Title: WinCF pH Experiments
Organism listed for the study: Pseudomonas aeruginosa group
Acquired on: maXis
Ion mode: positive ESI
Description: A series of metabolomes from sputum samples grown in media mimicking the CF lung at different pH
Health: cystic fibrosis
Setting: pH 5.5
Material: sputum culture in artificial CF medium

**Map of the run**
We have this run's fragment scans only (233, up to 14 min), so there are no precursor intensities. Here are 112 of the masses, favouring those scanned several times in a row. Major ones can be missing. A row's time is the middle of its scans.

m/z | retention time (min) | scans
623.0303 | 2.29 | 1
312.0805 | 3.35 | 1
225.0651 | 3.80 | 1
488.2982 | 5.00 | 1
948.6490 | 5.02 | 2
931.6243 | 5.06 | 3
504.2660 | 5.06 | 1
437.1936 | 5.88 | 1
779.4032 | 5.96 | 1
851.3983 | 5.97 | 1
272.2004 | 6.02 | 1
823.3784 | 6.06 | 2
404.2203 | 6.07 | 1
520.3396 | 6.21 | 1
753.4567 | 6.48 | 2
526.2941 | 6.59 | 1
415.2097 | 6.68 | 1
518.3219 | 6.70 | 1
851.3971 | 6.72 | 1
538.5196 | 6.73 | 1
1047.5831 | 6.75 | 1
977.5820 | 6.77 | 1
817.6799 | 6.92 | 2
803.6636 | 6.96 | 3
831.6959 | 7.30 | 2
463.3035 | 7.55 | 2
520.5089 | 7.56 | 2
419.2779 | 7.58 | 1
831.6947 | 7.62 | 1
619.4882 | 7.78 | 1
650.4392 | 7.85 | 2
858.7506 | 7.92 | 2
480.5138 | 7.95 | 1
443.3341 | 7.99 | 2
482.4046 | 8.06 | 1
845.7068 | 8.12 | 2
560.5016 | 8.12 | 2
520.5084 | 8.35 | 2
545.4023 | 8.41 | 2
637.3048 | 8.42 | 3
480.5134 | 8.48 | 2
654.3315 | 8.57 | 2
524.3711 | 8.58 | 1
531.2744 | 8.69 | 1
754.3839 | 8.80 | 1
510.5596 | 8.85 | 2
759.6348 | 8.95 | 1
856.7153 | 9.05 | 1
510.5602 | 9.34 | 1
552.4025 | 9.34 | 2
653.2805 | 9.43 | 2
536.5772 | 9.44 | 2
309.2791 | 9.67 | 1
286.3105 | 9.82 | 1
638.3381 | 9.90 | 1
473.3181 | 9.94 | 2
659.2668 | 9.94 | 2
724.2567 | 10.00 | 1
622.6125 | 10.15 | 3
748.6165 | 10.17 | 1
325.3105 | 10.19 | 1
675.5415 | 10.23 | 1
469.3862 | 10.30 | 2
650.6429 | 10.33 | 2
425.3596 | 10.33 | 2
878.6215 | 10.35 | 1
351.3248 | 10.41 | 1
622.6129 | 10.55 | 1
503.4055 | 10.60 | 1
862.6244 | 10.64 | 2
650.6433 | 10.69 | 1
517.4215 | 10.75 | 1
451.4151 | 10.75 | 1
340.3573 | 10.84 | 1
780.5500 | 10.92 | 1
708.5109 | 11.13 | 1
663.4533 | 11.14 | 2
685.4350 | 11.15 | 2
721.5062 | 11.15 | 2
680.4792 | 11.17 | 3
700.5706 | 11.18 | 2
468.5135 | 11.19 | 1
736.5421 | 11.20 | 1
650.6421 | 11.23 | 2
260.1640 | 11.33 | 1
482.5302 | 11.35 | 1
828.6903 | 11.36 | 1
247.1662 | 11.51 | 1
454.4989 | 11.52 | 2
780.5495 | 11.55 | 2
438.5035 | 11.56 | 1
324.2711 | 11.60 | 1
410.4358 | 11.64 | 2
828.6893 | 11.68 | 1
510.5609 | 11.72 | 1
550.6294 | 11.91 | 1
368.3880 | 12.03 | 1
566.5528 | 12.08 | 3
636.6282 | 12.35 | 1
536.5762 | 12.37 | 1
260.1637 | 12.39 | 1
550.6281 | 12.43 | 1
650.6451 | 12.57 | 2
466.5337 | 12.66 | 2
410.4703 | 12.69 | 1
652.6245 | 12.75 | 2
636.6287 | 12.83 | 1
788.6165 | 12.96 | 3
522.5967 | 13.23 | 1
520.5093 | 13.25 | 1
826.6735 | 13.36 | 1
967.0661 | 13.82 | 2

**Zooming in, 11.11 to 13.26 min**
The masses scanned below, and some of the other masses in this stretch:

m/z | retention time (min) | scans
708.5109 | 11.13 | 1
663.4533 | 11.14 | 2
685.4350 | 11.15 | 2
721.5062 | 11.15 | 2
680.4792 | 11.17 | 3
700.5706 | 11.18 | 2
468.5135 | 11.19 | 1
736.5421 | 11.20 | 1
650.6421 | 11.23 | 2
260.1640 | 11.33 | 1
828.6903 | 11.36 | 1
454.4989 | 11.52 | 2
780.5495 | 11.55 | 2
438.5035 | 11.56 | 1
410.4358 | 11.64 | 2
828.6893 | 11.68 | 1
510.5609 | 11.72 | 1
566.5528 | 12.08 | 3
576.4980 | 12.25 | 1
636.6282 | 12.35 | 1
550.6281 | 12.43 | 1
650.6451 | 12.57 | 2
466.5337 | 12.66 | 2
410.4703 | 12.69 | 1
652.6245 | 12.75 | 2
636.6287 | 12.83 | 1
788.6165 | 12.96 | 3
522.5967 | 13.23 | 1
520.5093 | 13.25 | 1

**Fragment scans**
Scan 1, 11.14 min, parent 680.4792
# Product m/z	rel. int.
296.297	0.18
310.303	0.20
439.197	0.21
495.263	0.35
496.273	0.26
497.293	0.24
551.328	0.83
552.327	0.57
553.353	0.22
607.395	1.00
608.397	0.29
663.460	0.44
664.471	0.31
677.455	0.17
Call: Tentative composition C42H67NO4P+. This scan alone may not settle the call.

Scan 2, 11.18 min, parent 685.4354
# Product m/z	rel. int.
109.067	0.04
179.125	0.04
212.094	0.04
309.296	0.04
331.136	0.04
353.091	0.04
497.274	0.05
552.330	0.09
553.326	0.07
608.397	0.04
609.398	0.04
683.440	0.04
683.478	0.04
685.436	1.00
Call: Tentative composition C42H63NaO4P+. Another ion of the same compound would help confirm this.

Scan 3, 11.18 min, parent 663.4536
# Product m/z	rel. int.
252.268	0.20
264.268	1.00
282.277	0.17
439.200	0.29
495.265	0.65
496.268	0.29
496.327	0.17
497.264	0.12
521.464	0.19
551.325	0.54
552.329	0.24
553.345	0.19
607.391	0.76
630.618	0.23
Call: The ion is C42H64O4P+. Much of the strong signal is not assigned to this ion.

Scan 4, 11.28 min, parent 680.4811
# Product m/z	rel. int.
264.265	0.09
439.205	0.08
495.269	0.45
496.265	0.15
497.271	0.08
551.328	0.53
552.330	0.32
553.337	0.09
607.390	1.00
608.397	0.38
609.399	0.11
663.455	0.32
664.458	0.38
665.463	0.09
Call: Likely Tris(2,4-di-tert-butylphenyl)phosphate, CC(C)(C)c1ccc(OP(=O)(Oc2ccc(C(C)(C)C)cc2C(C)(C)C)Oc2ccc(C(C)(C)C)cc2C(C)(C)C)c(C(C)(C)C)c1 (C42H63O4P, [M+NH4]+). (p = 0.80).
Peaks:
  m/z 439.205 C26H32O4P+
  m/z 551.328 C34H48O4P+
  m/z 607.390 C38H56O4P+
  m/z 608.397 C38H57O4P+•
  m/z 663.455 C42H64O4P+
  m/z 664.458 C42H65O4P+•
Candidates for C42H63O4P [M+NH4]+, with the chance of each:
  Tris(2,4-di-tert-butylphenyl)phosphate, CC(C)(C)c1ccc(OP(=O)(Oc2ccc(C(C)(C)C)cc2C(C)(C)C)Oc2ccc(C(C)(C)C)cc2C(C)(C)C)c(C(C)(C)C)c1 (0.80)
  none of these (0.20)

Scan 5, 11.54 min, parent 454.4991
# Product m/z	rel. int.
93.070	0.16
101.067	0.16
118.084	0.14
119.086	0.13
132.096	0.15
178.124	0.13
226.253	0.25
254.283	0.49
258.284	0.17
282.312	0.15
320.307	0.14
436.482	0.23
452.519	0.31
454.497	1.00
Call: Tentative composition C30H64NO+.

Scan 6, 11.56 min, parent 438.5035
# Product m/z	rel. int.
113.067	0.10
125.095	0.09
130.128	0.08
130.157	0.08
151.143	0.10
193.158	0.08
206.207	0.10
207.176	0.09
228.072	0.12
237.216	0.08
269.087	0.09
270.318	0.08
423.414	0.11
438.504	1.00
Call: Tentative composition C30H64N+.

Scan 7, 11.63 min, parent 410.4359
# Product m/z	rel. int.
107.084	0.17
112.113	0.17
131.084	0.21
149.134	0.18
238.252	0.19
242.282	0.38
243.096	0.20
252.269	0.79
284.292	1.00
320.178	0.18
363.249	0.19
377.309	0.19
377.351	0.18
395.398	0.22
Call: Tentative composition C27H56NO+. This scan alone may not settle the call.

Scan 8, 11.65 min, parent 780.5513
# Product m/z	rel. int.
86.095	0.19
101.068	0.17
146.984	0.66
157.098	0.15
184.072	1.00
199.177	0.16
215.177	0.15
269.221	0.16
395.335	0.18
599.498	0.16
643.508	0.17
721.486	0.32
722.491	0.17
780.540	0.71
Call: Likely the lipid PC 36:4;O (C44H80NO9P, [M+H-H2O]+). (p = 0.90).
Peaks:
  m/z 146.984 C4H4O4P+
  m/z 722.491 C41H71O8P+•

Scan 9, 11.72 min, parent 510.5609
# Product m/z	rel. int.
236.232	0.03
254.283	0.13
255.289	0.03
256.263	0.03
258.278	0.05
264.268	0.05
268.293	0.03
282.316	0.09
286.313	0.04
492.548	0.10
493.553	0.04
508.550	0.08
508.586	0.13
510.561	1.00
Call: Tentative composition C34H72NO+. This scan alone may not settle the call.

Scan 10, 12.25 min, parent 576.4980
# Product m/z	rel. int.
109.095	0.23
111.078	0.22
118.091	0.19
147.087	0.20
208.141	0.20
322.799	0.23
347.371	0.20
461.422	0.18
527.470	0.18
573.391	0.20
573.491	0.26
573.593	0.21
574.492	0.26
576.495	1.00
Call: The ion is C34H67NNaO4+. Another ion of the same compound would help confirm this.

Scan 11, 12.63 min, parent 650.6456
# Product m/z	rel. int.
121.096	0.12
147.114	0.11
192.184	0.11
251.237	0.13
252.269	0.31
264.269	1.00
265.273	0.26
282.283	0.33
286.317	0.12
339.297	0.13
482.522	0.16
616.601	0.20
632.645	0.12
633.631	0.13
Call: C42H84NO3+; most likely C42H83NO3 as [M+H]+. No structure assigned. Much of the strong signal is not assigned to this ion.

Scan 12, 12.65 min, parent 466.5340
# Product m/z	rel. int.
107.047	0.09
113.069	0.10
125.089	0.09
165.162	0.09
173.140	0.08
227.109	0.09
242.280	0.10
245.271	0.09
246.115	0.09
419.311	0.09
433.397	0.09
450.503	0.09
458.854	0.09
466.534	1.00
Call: Tentative composition C32H68N+.

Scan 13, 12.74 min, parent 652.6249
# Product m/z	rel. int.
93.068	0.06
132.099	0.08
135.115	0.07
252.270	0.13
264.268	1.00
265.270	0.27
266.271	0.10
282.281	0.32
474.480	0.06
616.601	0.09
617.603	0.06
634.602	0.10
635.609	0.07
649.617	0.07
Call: C41H82NO4+; most likely C41H81NO4 as [M+H]+. No structure assigned. (p = 0.84).
Peaks:
  m/z 252.270 C17H34N+
  m/z 264.268 C18H34N+
  m/z 282.281 C18H36NO+
  m/z 616.601 C41H78NO2+

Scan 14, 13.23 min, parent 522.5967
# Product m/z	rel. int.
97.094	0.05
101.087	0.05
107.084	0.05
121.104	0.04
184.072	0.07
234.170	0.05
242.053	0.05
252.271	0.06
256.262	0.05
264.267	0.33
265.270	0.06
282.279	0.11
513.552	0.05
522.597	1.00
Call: Tentative composition C36H76N+.

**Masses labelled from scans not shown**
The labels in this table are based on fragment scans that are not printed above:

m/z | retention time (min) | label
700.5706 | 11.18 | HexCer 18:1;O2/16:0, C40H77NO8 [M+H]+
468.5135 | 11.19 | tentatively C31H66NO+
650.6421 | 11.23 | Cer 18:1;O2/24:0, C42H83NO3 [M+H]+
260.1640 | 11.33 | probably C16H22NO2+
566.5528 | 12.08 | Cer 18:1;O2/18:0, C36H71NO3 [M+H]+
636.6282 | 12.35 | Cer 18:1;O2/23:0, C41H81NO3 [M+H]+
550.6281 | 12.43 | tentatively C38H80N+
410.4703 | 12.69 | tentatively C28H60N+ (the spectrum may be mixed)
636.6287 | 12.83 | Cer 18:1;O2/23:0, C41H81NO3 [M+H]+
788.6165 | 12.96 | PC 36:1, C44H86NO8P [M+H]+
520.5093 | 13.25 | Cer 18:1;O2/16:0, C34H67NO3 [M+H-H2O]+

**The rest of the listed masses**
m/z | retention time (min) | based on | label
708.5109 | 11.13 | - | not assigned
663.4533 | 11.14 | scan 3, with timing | probably [M+H]+ of the molecule that gives 680.4792 (likely Tris(2,4-di-tert-butylphenyl)phosphate), usually a lab contaminant
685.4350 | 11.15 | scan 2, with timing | probably [M+Na]+ of the molecule that gives 680.4792 (likely Tris(2,4-di-tert-butylphenyl)phosphate), usually a lab contaminant
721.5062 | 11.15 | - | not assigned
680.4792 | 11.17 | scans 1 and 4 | likely Tris(2,4-di-tert-butylphenyl)phosphate, C42H63O4P [M+NH4]+, usually a lab contaminant
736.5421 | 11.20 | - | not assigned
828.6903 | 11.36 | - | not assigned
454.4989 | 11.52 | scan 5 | tentatively C30H64NO+
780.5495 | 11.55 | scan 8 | likely PC 36:4;O, C44H80NO9P [M+H-H2O]+
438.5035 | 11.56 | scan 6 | tentatively C30H64N+
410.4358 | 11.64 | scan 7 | tentatively C27H56NO+
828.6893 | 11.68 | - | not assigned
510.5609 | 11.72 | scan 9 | tentatively C34H72NO+
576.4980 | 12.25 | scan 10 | probably C34H67NNaO4+
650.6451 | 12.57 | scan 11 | probably C42H83NO3 [M+H]+ (the spectrum may be mixed)
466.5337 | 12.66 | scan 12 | tentatively C32H68N+
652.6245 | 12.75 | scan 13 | probably C41H81NO4 [M+H]+
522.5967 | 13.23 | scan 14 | tentatively C36H76N+

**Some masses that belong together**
- At 11.17 min, 3 masses probably come from one molecule, likely Tris(2,4-di-tert-butylphenyl)phosphate (C42H63O4P), usually a lab contaminant: 680.4792 [M+NH4]+, 663.4533 [M+H]+ and 685.4350 [M+Na]+.